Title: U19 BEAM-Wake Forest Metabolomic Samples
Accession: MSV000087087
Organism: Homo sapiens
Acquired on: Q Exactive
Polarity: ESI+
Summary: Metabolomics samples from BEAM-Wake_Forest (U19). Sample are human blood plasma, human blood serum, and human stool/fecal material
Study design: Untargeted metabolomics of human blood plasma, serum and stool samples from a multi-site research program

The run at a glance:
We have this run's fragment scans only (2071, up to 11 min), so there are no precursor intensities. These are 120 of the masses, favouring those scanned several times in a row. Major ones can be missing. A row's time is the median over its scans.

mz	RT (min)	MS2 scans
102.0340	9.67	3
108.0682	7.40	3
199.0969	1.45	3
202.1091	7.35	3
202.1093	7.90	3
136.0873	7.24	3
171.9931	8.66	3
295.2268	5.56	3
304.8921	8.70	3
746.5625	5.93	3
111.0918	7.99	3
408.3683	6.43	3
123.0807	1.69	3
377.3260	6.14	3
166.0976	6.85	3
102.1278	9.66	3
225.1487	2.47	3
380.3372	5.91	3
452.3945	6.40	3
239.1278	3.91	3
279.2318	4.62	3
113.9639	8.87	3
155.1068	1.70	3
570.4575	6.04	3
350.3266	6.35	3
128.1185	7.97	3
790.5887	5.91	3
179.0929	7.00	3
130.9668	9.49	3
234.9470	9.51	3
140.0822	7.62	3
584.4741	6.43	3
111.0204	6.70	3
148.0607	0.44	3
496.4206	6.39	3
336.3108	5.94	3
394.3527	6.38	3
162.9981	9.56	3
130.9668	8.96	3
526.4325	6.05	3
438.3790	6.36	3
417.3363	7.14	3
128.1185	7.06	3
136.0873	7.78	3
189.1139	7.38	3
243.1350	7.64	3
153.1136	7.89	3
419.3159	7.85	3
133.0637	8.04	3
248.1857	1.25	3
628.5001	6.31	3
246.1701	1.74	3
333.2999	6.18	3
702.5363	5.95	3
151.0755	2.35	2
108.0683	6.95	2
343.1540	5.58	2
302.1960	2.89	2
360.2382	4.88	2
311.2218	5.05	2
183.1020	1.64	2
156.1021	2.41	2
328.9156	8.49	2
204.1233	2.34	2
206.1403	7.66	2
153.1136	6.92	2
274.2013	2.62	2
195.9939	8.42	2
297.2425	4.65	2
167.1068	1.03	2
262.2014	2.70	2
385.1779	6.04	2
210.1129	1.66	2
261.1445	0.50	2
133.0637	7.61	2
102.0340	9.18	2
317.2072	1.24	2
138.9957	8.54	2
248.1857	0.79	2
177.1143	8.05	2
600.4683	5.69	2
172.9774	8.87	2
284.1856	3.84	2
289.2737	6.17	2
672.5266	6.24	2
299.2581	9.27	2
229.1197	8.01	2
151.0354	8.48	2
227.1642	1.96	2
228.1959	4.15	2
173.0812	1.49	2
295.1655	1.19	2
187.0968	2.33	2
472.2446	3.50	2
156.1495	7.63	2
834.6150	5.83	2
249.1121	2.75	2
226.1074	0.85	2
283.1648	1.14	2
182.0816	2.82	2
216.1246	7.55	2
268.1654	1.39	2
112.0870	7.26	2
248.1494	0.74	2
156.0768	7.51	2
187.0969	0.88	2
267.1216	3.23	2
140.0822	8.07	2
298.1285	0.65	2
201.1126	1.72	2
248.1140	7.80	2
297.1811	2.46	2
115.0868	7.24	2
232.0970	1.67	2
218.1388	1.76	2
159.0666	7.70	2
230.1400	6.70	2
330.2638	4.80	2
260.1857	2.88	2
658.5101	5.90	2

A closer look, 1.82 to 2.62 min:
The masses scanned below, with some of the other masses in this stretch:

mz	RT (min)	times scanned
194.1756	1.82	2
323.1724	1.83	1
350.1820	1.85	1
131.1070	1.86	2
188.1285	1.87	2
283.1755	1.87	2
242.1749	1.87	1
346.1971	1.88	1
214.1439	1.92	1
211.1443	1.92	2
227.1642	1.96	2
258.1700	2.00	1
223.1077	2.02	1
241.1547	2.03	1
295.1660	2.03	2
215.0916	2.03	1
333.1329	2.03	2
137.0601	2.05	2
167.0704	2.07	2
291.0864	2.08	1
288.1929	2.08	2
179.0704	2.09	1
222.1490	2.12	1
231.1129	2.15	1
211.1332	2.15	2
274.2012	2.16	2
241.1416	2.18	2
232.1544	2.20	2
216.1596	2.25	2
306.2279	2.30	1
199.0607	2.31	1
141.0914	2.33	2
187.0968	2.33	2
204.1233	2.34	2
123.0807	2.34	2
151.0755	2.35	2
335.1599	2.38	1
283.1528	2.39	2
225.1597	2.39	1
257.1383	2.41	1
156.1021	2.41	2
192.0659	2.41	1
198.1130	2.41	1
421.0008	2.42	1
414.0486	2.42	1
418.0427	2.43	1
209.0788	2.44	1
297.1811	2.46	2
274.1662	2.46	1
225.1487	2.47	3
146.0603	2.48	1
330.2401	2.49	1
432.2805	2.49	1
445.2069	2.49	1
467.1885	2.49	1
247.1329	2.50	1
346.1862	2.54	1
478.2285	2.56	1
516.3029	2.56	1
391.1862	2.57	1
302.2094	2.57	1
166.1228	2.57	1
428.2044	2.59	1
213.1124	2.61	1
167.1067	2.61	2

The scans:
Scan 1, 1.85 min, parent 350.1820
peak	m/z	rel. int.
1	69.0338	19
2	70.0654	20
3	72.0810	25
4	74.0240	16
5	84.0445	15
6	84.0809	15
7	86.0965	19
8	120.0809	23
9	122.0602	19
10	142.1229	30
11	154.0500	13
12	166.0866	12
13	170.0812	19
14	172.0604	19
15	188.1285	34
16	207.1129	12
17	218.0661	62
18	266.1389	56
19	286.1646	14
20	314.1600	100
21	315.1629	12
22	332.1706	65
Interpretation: C15H28NO8+; most likely C15H27NO8 as [M+H]+. No structure assigned.
Peaks: 332.1706: C15H26NO7+ (loss of H2O); 314.1600: C15H24NO6+ (loss of 2 H2O); 286.1646: C14H24NO5+ (loss of CH2O2 + H2O); 266.1389: C14H20NO4+; 218.0661: C8H12NO6+ (loss of C7H16O2); 188.1285: C9H18NO3+ (loss of C6H10O5); 172.0604: C7H10NO4+ (loss of C8H18O4); 170.0812: C8H12NO3+ (loss of C7H16O5); 166.0866: C9H12NO2+; 154.0500: C7H8NO3+; 142.1229: C8H16NO+; 122.0602: C7H8NO+; 120.0809: C8H10N+; 86.0965: C5H12N+; 84.0809: C5H10N+; 84.0445: C4H6NO+; 74.0240: C2H4NO2+; 72.0810: C4H10N+; 70.0654: C4H8N+; 69.0338: C4H5O+

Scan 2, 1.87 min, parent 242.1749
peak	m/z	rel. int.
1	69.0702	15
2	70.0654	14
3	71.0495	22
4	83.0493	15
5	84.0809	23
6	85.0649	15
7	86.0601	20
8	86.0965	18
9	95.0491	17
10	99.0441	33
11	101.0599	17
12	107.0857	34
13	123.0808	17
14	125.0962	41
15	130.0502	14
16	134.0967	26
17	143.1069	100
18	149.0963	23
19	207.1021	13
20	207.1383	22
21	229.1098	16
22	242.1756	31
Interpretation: The ion is C13H24NO3+.
Peaks: 242.1756: C13H24NO3+ (precursor); 207.1383: C13H19O2+ (loss of H2O + NH3); 149.0963: C10H13O+; 143.1069: C8H15O2+ (loss of C5H9NO); 125.0962: C8H13O+ (loss of C5H11NO2); 123.0808: C8H11O+ (loss of C5H13NO2); 107.0857: C8H11+ (loss of C5H13NO3); 101.0599: C5H9O2+ (loss of C8H15NO); 99.0441: C5H7O2+ (loss of C8H17NO); 95.0491: C6H7O+ (loss of C7H17NO2); 85.0649: C5H9O+ (loss of C8H15NO2); 83.0493: C5H7O+ (loss of C8H17NO2); 71.0495: C4H7O+ (loss of C9H17NO2); 69.0702: C5H9+ (loss of C8H15NO3)

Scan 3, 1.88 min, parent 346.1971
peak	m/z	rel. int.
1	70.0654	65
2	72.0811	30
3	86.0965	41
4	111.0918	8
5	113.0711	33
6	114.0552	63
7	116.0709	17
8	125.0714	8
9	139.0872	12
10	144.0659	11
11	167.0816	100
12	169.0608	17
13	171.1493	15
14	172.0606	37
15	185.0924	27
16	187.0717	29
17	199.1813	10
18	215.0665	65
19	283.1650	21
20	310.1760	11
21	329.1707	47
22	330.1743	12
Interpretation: C15H28N3O6+; most likely C15H27N3O6 as [M+H]+. No structure assigned.
Peaks: 329.1707: C15H25N2O6+ (loss of NH3); 310.1760: C15H24N3O4+ (loss of 2 H2O); 283.1650: C14H23N2O4+ (loss of CH5NO2); 215.0665: C8H11N2O5+ (loss of C7H17NO); 199.1813: C11H23N2O+ (loss of C4H5NO5); 187.0717: C7H11N2O4+ (loss of C8H17NO2); 185.0924: C8H13N2O3+ (loss of C7H15NO3); 172.0606: C7H10NO4+ (loss of C8H18N2O2); 171.1493: C9H19N2O+ (loss of C6H9NO5); 169.0608: C7H9N2O3+ (loss of C8H19NO3); 167.0816: C8H11N2O2+ (loss of C7H17NO4); 144.0659: C6H10NO3+; 139.0872: C7H11N2O+; 125.0714: C6H9N2O+; 116.0709: C5H10NO2+; 114.0552: C5H8NO2+; 113.0711: C5H9N2O+; 111.0918: C6H11N2+; 86.0965: C5H12N+; 72.0811: C4H10N+; 70.0654: C4H8N+

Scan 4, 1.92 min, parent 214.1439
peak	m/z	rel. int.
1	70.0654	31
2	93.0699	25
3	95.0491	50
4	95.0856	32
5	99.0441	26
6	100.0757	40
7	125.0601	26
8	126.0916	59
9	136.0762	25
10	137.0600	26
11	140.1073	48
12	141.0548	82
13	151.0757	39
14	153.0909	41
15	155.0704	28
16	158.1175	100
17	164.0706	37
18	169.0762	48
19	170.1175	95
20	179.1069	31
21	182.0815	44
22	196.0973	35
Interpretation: The ion is C11H20NO3+.
Peaks: 179.1069: C11H15O2+ (loss of H2O + NH3); 170.1175: C9H16NO2+ (loss of C2H4O); 158.1175: C8H16NO2+ (loss of C3H4O); 155.0704: C8H11O3+ (loss of C3H9N); 153.0909: C9H13O2+ (loss of C2H7NO); 151.0757: C9H11O2+; 141.0548: C7H9O3+ (loss of C4H11N); 137.0600: C8H9O2+; 125.0601: C7H9O2+ (loss of C4H11NO); 99.0441: C5H7O2+ (loss of C6H13NO); 95.0856: C7H11+ (loss of C4H9NO3); 95.0491: C6H7O+ (loss of C5H13NO2); 93.0699: C7H9+ (loss of C4H11NO3)

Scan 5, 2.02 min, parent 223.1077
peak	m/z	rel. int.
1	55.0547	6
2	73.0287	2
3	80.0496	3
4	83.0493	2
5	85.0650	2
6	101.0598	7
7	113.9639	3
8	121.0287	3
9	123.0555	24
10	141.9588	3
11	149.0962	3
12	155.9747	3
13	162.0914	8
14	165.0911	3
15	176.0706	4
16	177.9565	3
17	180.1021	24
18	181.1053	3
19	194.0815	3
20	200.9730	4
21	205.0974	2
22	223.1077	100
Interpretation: The ion is C11H15N2O3+.
Peaks: 223.1077: C11H15N2O3+ (precursor); 205.0974: C11H13N2O2+ (loss of H2O); 194.0815: C10H12NO3+ (loss of CH3N); 180.1021: C10H14NO2+ (loss of HNCO); 176.0706: C10H10NO2+ (loss of CH5NO); 165.0911: C10H13O2+ (loss of CH2N2O); 162.0914: C10H12NO+ (loss of CH3NO2); 149.0962: C10H13O+ (loss of CH2N2O2); 123.0555: C6H7N2O+ (loss of C5H8O2); 121.0287: C7H5O2+ (loss of C4H10N2O); 101.0598: C5H9O2+ (loss of C6H6N2O); 85.0650: C5H9O+ (loss of C6H6N2O2); 83.0493: C5H7O+ (loss of C6H8N2O2); 80.0496: C5H6N+ (loss of C6H9NO3); 73.0287: C3H5O2+ (loss of C8H10N2O); 55.0547: C4H7+ (loss of C7H8N2O3)

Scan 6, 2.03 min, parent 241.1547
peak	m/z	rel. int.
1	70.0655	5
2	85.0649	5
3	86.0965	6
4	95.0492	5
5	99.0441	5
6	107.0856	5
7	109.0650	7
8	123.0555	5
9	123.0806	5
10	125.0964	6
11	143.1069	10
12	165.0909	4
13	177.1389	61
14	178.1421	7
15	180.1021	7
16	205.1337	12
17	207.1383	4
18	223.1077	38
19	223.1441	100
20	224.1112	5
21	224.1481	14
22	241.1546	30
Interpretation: The ion is C12H21N2O3+.
Peaks: 241.1546: C12H21N2O3+ (precursor); 223.1441: C12H19N2O2+ (loss of H2O); 205.1337: C12H17N2O+ (loss of 2 H2O); 180.1021: C10H14NO2+ (loss of C2H7NO); 177.1389: C11H17N2+ (loss of CH2O2 + H2O); 143.1069: C8H15O2+ (loss of C4H6N2O); 125.0964: C8H13O+ (loss of C4H8N2O2); 123.0806: C8H11O+ (loss of C4H10N2O2); 123.0555: C6H7N2O+ (loss of C6H14O2); 109.0650: C7H9O+ (loss of C5H12N2O2); 107.0856: C8H11+ (loss of C4H10N2O3); 99.0441: C5H7O2+ (loss of C7H14N2O); 95.0492: C6H7O+ (loss of C6H14N2O2); 86.0965: C5H12N+ (loss of C7H9NO3); 85.0649: C5H9O+ (loss of C7H12N2O2); 70.0655: C4H8N+ (loss of C8H13NO3)

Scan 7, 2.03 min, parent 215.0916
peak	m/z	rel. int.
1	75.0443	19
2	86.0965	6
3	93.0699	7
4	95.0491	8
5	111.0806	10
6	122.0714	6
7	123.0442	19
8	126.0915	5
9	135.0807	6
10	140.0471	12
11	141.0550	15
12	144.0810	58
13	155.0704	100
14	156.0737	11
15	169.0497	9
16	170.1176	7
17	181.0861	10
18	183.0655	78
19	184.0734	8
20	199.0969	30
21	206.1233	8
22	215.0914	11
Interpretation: C10H15O5+; most likely C10H14O5 as [M+H]+. No structure assigned.
Peaks: 215.0914: C10H15O5+ (precursor); 183.0655: C9H11O4+ (loss of CH4O); 169.0497: C8H9O4+ (loss of C2H6O); 155.0704: C8H11O3+ (loss of C2H4O2); 141.0550: C7H9O3+ (loss of C3H6O2); 140.0471: C7H8O3+•; 135.0807: C9H11O+ (loss of CH4O4); 123.0442: C7H7O2+ (loss of C3H8O3); 111.0806: C7H11O+ (loss of C3H4O4); 95.0491: C6H7O+ (loss of C4H8O4); 93.0699: C7H9+ (loss of C3H6O5); 75.0443: C3H7O2+ (loss of C7H8O3)

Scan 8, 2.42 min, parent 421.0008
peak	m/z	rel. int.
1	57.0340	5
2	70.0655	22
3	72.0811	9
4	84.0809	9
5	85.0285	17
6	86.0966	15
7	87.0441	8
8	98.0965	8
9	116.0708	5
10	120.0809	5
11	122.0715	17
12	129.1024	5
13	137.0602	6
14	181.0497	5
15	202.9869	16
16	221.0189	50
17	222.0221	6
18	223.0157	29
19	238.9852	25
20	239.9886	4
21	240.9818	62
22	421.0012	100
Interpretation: Fragments with one fitting formula: 137.0602 C8H9O2+, 129.1024 C6H13N2O+, 122.0715 C6H8N3+, 120.0809 C8H10N+, 116.0708 C5H10NO2+, 98.0965 C6H12N+, 87.0441 C4H7O2+, 86.0966 C5H12N+, 85.0285 C4H5O2+, 84.0809 C5H10N+, 72.0811 C4H10N+, 70.0655 C4H8N+, 57.0340 C3H5O+. No formula scored well. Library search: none.

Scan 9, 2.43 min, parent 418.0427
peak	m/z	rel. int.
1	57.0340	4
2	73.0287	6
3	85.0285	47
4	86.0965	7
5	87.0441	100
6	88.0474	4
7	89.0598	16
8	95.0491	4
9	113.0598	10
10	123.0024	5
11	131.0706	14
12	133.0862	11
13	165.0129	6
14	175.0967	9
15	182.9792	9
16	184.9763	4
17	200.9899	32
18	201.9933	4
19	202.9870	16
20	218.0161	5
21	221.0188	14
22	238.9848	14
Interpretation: Fragments with one fitting formula: 133.0862 C6H13O3+, 131.0706 C6H11O3+, 113.0598 C6H9O2+, 89.0598 C4H9O2+, 87.0441 C4H7O2+, 86.0965 C5H12N+, 85.0285 C4H5O2+, 73.0287 C3H5O2+. No formula scored well. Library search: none.

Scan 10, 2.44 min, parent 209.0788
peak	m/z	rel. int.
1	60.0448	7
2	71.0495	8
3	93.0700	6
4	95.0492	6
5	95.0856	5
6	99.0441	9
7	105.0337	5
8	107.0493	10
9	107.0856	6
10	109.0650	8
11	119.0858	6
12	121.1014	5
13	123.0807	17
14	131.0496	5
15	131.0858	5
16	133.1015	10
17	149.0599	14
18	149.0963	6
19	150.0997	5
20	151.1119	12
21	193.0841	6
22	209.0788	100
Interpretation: Fragments with one fitting formula: 123.0807 C8H11O+, 109.0650 C7H9O+, 107.0856 C8H11+, 99.0441 C5H7O2+, 95.0856 C7H11+, 95.0492 C6H7O+, 93.0700 C7H9+, 71.0495 C4H7O+, 60.0448 C2H6NO+. No formula scored well. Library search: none.

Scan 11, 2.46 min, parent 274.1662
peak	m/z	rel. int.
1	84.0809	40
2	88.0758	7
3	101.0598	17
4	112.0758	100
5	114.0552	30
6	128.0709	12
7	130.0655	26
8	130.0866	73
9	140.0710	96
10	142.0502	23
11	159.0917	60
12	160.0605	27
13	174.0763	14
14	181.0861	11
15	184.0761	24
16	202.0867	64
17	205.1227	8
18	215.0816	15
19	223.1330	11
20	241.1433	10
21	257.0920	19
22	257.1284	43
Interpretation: C13H24NO5+; most likely C13H23NO5 as [M+H]+. No structure assigned.
Candidates for C13H23NO5 [M+H]+, with the chance of each: CC(C)(C)OC(=O)N1CCCC(C(=O)OCCO)C1 (in silico) 0.15; not listed 0.85
Peaks: 181.0861: C10H13O3+; 174.0763: C7H12NO4+ (loss of C6H12O); 160.0605: C6H10NO4+ (loss of C7H14O); 142.0502: C6H8NO3+ (loss of C7H16O2); 140.0710: C7H10NO2+ (loss of C6H14O3); 130.0866: C6H12NO2+ (loss of C7H12O3); 130.0655: C9H8N+; 128.0709: C6H10NO2+ (loss of C7H14O3); 114.0552: C5H8NO2+ (loss of C8H16O3); 112.0758: C6H10NO+ (loss of C7H14O4); 101.0598: C5H9O2+ (loss of C8H15NO3); 88.0758: C4H10NO+ (loss of C9H14O4); 84.0809: C5H10N+ (loss of C8H14O5)

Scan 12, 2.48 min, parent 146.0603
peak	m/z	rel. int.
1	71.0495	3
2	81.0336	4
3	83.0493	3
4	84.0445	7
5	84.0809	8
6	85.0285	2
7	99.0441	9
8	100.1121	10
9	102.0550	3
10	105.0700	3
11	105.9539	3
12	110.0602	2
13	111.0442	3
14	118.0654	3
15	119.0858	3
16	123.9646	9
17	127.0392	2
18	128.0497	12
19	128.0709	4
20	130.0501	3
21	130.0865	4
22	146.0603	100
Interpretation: Tentative composition C9H8NO+.

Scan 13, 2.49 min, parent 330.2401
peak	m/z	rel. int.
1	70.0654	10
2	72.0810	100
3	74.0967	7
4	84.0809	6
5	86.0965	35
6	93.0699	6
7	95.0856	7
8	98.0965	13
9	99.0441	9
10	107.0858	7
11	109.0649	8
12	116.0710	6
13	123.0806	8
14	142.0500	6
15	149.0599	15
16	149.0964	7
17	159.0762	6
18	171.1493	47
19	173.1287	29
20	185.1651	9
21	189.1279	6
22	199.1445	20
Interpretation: Tentative composition C16H32N3O4+. This scan alone may not settle the call.
Peaks: 199.1445: C10H19N2O2+ (loss of C6H13NO2); 189.1279: C13H17O+; 185.1651: C10H21N2O+ (loss of C6H11NO3); 173.1287: C8H17N2O2+ (loss of C8H15NO2); 171.1493: C9H19N2O+ (loss of C7H13NO3); 159.0762: C6H11N2O3+ (loss of C10H21NO); 149.0964: C10H13O+; 149.0599: C9H9O2+; 142.0500: C6H8NO3+ (loss of C10H24N2O); 123.0806: C8H11O+; 116.0710: C5H10NO2+; 109.0649: C7H9O+; 107.0858: C8H11+; 99.0441: C5H7O2+; 98.0965: C6H12N+; 95.0856: C7H11+; 93.0699: C7H9+; 86.0965: C5H12N+; 84.0809: C5H10N+; 74.0967: C4H12N+; 72.0810: C4H10N+; 70.0654: C4H8N+

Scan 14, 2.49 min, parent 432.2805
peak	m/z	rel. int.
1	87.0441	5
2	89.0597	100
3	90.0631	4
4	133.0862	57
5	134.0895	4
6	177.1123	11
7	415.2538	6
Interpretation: [M+NH4]+ of C18H38O10, probably Nonaethylene glycol, OCCOCCOCCOCCOCCOCCOCCOCCOCCO. Likely class: Organooxygen compounds.
Candidates for C18H38O10 [M+NH4]+, with the chance of each: Nonaethylene glycol, OCCOCCOCCOCCOCCOCCOCCOCCOCCO 0.88; not listed 0.12
Peaks: 415.2538: C18H39O10+ (loss of NH3); 177.1123: C8H17O4+ (*CCOCCOCCOCCO); 133.0862: C6H13O3+ (*CCOCCOCCO); 89.0597: C4H9O2+ (*CCOCCO); 87.0441: C4H7O2+

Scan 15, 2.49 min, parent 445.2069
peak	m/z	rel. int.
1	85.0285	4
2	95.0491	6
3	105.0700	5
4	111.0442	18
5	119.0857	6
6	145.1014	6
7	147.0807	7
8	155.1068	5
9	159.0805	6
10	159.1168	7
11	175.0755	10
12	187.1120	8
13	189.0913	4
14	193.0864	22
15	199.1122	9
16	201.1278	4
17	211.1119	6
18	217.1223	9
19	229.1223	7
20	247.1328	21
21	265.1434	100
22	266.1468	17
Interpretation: C21H32O10, [M+H]+, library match (level 2). SMILES CC(C=CC1(O)C2(C)COC1(C)CC(OC1OC(CO)C(O)C(O)C1O)C2)=CC(=O)O No standard was run, so an isomer is possible.
Peaks: 265.1434: C15H21O4+ (loss of C6H12O6); 247.1328: C15H19O3+ (loss of C6H14O7); 229.1223: C15H17O2+; 217.1223: C14H17O2+; 211.1119: C15H15O+; 201.1278: C14H17O+; 199.1122: C14H15O+; 193.0864: C11H13O3+; 189.0913: C12H13O2+; 187.1120: C13H15O+; 175.0755: C11H11O2+; 159.1168: C12H15+; 159.0805: C11H11O+; 147.0807: C10H11O+; 145.1014: C11H13+; 119.0857: C9H11+; 111.0442: C6H7O2+; 105.0700: C8H9+; 95.0491: C6H7O+; 85.0285: C4H5O2+

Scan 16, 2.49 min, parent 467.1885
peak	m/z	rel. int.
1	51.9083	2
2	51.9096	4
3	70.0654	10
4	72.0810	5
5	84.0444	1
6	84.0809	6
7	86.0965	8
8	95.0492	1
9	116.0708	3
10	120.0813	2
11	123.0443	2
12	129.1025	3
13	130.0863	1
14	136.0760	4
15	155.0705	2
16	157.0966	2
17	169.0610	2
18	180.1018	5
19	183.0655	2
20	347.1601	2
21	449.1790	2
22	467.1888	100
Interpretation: Appears at about the same time as scan 15, and together they fit one molecule, C21H32O10, as [M+H]+ there and [M+Na]+ here. Going by this scan only: Mass differences fit H2O to 449.1790. Formula candidates: C19H27N6O8+, score 0.55; C18H31N2O12+, score 0.14. If right, neutral C19H26N6O8, [M+H]+. If C19H27N6O8+: peaks explained: 449.1790 C19H25N6O7+, 183.0655 C9H11O4+, 180.1018 C10H14NO2+, 169.0610 C7H9N2O3+, 157.0966 C7H13N2O2+, 155.0705 C8H11O3+, 136.0760 C8H10NO+, 130.0863 C6H12NO2+, 129.1025 C6H13N2O+, 123.0443 C7H7O2+, 120.0813 C8H10N+, 116.0708 C5H10NO2+, 95.0492 C6H7O+, 86.0965 C5H12N+, 84.0809 C5H10N+, 84.0444 C4H6NO+, 72.0810 C4H10N+, 70.0654 C4H8N+. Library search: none.

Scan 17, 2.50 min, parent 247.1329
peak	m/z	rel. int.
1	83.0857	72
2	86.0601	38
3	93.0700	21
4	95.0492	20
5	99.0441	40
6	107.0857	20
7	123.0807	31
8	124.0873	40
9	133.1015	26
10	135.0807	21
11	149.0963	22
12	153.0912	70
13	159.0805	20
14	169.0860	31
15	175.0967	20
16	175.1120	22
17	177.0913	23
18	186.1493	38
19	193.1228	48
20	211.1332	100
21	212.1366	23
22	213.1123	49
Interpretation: Mass differences fit C6H6 to 169.0860. Fragments with one fitting formula: 149.0963 C10H13O+, 135.0807 C9H11O+, 133.1015 C10H13+, 124.0873 C6H10N3+, 123.0807 C8H11O+, 107.0857 C8H11+, 99.0441 C5H7O2+, 95.0492 C6H7O+, 93.0700 C7H9+, 86.0601 C4H8NO+, 83.0857 C6H11+. No formula scored well. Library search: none.

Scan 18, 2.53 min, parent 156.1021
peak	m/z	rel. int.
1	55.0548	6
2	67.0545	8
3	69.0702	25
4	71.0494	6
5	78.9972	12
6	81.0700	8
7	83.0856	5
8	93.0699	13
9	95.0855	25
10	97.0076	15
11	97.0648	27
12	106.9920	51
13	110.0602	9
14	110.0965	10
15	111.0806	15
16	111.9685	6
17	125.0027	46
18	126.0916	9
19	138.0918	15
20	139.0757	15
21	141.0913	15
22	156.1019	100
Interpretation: C8H14NO2+; most likely C8H13NO2 as [M+H]+. No structure assigned.
Peaks: 156.1019: C8H14NO2+ (precursor); 139.0757: C8H11O2+ (loss of NH3); 138.0918: C8H12NO+ (loss of H2O); 126.0916: C7H12NO+ (loss of CH2O); 111.0806: C7H11O+ (loss of CH3NO); 110.0965: C7H12N+ (loss of CH2O2); 110.0602: C6H8NO+ (loss of C2H6O); 97.0648: C6H9O+ (loss of C2H5NO); 95.0855: C7H11+ (loss of CH3NO2); 93.0699: C7H9+ (loss of CH5NO2); 83.0856: C6H11+ (loss of C2H3NO2); 81.0700: C6H9+ (loss of C2H5NO2); 71.0494: C4H7O+ (loss of C4H7NO); 69.0702: C5H9+ (loss of C3H5NO2); 67.0545: C5H7+ (loss of C3H7NO2); 55.0548: C4H7+ (loss of C4H7NO2)

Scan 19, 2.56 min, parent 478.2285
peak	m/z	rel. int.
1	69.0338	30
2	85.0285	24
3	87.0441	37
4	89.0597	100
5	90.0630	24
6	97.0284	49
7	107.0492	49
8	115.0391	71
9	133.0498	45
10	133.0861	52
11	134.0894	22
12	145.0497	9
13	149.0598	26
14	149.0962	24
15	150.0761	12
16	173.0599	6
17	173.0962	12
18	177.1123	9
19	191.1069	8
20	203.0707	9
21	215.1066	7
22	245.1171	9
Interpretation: [M+NH4]+ of C21H32O11; probably CC(CCc1ccc(O)cc1)OC1OC(COC2OCC(O)(CO)C2O)C(O)C(O)C1O or a near isomer.
Candidates for C21H32O11 [M+NH4]+, with the chance of each: CC(CCc1ccc(O)cc1)OC1OC(COC2OCC(O)(CO)C2O)C(O)C(O)C1O 0.22; not listed 0.78
Peaks: 245.1171: C15H17O3+; 215.1066: C14H15O2+; 203.0707: C12H11O3+; 191.1069: C12H15O2+; 177.1123: C8H17O4+; 173.0962: C12H13O+; 173.0599: C11H9O2+; 150.0761: C5H12NO4+; 149.0962: C10H13O+; 149.0598: C9H9O2+; 145.0497: C6H9O4+; 133.0861: C6H13O3+; 133.0498: C5H9O4+; 115.0391: C5H7O3+; 107.0492: C7H7O+; 97.0284: C5H5O2+; 89.0597: C4H9O2+; 87.0441: C4H7O2+; 85.0285: C4H5O2+; 69.0338: C4H5O+

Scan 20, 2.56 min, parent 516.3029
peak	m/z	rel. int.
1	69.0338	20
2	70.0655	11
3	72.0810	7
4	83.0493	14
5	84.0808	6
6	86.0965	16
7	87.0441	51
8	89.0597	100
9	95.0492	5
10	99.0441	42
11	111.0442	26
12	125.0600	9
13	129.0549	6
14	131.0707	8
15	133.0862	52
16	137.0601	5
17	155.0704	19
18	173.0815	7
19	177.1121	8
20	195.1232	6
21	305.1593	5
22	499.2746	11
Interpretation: Tentative composition C22H46NO12+.
Candidates for C22H42O12 [M+NH4]+, with the chance of each: OCCOCCOCCOCCOC1COC2C(OCCOCCOCCOCCO)COC12 0.28; O=C(CCCCC(=O)OCCOCCOCCOCCO)OCCOCCOCCOCCO 0.06; OCCOCCOCCOCCOCCOC1COC2C(OCCOCCOCCO)COC12 (in silico) 0.03; not listed 0.63
Peaks: 499.2746: C22H43O12+ (loss of NH3); 195.1232: C8H19O5+; 177.1121: C8H17O4+; 173.0815: C8H13O4+; 155.0704: C8H11O3+; 137.0601: C8H9O2+; 133.0862: C6H13O3+; 131.0707: C6H11O3+; 129.0549: C6H9O3+; 125.0600: C7H9O2+; 111.0442: C6H7O2+; 99.0441: C5H7O2+; 95.0492: C6H7O+; 89.0597: C4H9O2+; 87.0441: C4H7O2+; 83.0493: C5H7O+; 69.0338: C4H5O+

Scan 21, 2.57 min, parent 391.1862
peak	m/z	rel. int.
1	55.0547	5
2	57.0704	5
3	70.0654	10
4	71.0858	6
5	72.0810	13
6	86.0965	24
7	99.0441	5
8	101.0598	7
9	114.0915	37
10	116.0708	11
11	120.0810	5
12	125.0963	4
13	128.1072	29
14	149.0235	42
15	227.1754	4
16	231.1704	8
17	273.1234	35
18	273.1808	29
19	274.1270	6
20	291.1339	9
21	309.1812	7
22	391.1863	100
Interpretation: Formula candidates: C20H27N2O6+, score 0.69. If C20H27N2O6+: fragments: 309.1812 C16H25N2O4+, 291.1339 C15H19N2O4+, 273.1234 C15H17N2O3+, 227.1754 C12H23N2O2+, 149.0235 C8H5O3+, 128.1072 C7H14NO+, 125.0963 C8H13O+, 120.0810 C8H10N+, 116.0708 C5H10NO2+, 114.0915 C6H12NO+, 101.0598 C5H9O2+, 99.0441 C5H7O2+, 86.0965 C5H12N+, 72.0810 C4H10N+, 71.0858 C5H11+, 70.0654 C4H8N+, 57.0704 C4H9+, 55.0547 C4H7+. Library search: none.

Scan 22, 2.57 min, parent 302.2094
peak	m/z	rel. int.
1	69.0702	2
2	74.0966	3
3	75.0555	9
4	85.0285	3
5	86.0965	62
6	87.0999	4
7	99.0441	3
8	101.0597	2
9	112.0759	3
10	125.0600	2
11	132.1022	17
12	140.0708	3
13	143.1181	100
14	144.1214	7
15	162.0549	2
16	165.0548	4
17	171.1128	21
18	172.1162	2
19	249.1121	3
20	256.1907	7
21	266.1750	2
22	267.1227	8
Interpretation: Fragments with one fitting formula: 171.1128 C8H15N2O2+, 143.1181 C7H15N2O+, 132.1022 C6H14NO2+, 86.0965 C5H12N+, 75.0555 C2H7N2O+. No formula scored well. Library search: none.

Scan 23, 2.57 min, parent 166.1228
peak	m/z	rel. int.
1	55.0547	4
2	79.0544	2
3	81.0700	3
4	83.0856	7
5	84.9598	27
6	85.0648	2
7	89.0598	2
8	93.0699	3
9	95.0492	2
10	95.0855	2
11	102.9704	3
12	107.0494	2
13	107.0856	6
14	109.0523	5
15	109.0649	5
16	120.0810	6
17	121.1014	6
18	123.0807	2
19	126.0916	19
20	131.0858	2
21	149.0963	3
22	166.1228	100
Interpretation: The ion is C10H16NO+.
Peaks: 166.1228: C10H16NO+ (precursor); 149.0963: C10H13O+ (loss of NH3); 131.0858: C10H11+ (loss of H2O + NH3); 126.0916: C7H12NO+ (loss of C3H4); 123.0807: C8H11O+ (loss of C2H5N); 121.1014: C9H13+ (loss of CH3NO); 120.0810: C8H10N+ (loss of C2H6O); 109.0649: C7H9O+ (loss of C3H7N); 109.0523: C6H7NO+•; 107.0856: C8H11+ (loss of C2H5NO); 107.0494: C7H7O+ (loss of C3H9N); 95.0855: C7H11+ (loss of C3H5NO); 95.0492: C6H7O+ (loss of C4H9N); 93.0699: C7H9+ (loss of C3H7NO); 85.0648: C5H9O+ (loss of C5H7N); 83.0856: C6H11+ (loss of C4H5NO); 81.0700: C6H9+ (loss of C4H7NO); 79.0544: C6H7+ (loss of C4H9NO); 55.0547: C4H7+ (loss of C6H9NO)

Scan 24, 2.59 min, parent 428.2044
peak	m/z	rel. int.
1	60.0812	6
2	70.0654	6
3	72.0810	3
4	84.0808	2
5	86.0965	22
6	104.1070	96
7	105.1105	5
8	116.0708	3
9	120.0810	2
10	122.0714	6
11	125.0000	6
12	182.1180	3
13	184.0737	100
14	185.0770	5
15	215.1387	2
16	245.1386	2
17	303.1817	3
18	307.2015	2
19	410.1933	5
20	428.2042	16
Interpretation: Likely the lipid LPC 9:1;O2 (C17H34NO9P, [M+H]+).
Peaks: 428.2042: C17H35NO9P+ (precursor); 410.1933: C17H33NO8P+ (loss of H2O); 184.0737: C5H15NO4P+; 125.0000: C2H6O4P+; 104.1070: C5H14NO+; 86.0965: C5H12N+; 70.0654: C4H8N+; 60.0812: C3H10N+

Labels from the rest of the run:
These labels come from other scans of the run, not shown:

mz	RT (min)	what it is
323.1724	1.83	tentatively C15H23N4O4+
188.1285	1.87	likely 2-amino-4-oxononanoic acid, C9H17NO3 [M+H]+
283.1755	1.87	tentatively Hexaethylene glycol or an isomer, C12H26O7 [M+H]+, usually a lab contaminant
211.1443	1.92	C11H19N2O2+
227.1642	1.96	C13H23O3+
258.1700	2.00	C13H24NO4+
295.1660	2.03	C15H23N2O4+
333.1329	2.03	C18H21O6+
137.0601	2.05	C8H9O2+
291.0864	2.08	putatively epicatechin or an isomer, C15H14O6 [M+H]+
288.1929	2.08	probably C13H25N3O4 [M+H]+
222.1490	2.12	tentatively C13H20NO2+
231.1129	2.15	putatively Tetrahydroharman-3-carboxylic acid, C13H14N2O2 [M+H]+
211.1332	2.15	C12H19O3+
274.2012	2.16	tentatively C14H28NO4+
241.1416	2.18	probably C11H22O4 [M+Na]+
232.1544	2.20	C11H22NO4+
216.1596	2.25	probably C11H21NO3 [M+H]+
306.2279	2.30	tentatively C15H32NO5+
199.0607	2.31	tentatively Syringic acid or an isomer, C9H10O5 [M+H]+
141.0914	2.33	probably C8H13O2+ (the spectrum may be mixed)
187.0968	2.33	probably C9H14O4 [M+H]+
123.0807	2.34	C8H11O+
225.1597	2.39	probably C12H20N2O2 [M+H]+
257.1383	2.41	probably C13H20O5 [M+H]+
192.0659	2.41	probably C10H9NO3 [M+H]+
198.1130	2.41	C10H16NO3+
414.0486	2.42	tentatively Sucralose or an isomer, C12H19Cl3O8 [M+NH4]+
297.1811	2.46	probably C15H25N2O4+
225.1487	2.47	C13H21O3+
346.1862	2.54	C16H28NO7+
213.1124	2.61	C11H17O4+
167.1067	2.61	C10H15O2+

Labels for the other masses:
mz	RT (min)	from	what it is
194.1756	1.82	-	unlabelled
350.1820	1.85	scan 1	probably C15H27NO8 [M+H]+
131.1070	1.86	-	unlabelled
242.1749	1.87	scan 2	C13H24NO3+
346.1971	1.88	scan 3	probably C15H27N3O6 [M+H]+
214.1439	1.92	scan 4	C11H20NO3+
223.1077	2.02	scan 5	C11H15N2O3+
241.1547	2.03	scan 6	C12H21N2O3+
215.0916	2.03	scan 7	probably C10H14O5 [M+H]+
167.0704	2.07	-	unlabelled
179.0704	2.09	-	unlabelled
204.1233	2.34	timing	probably [M+NH4]+ of the molecule that gives 187.0968 (C9H14O4)
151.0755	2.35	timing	probably [M+H-2H2O]+ of the molecule that gives 187.0968 (C9H14O4)
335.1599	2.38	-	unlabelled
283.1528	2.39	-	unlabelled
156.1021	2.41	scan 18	probably C8H13NO2 [M+H]+
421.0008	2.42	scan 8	unlabelled
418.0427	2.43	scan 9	unlabelled
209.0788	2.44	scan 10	unlabelled
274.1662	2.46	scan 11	probably C13H23NO5 [M+H]+
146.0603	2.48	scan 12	tentatively C9H8NO+
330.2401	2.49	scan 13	tentatively C16H32N3O4+
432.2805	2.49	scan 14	likely Nonaethylene glycol, C18H38O10 [M+NH4]+, usually a lab contaminant
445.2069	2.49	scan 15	putatively CC(C=CC1(O)C2(C)COC1(C)CC(OC1OC(CO)C(O)C(O)C1O)C2)=CC(=O)O or an isomer, C21H32O10 [M+H]+
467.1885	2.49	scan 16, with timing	probably [M+Na]+ of the molecule that gives 445.2069 (C21H32O10)
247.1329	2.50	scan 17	unlabelled
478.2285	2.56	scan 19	likely CC(CCc1ccc(O)cc1)OC1OC(COC2OCC(O)(CO)C2O)C(O)C(O)C1O or an isomer, C21H32O11 [M+NH4]+
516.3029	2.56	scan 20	tentatively C22H46NO12+
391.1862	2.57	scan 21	unlabelled
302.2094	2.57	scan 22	unlabelled
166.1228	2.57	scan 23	C10H16NO+
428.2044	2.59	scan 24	likely LPC 9:1;O2, C17H34NO9P [M+H]+

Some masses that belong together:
- At 2.33 min, 3 masses probably come from one molecule, C9H14O4: 187.0968 [M+H]+, 204.1233 [M+NH4]+ and 151.0755 [M+H-2H2O]+.
- At 2.49 min, 2 masses probably come from one molecule, putatively CC(C=CC1(O)C2(C)COC1(C)CC(OC1OC(CO)C(O)C(O)C1O)C2)=CC(=O)O or an isomer (C21H32O10): 445.2069 [M+H]+ and 467.1885 [M+Na]+.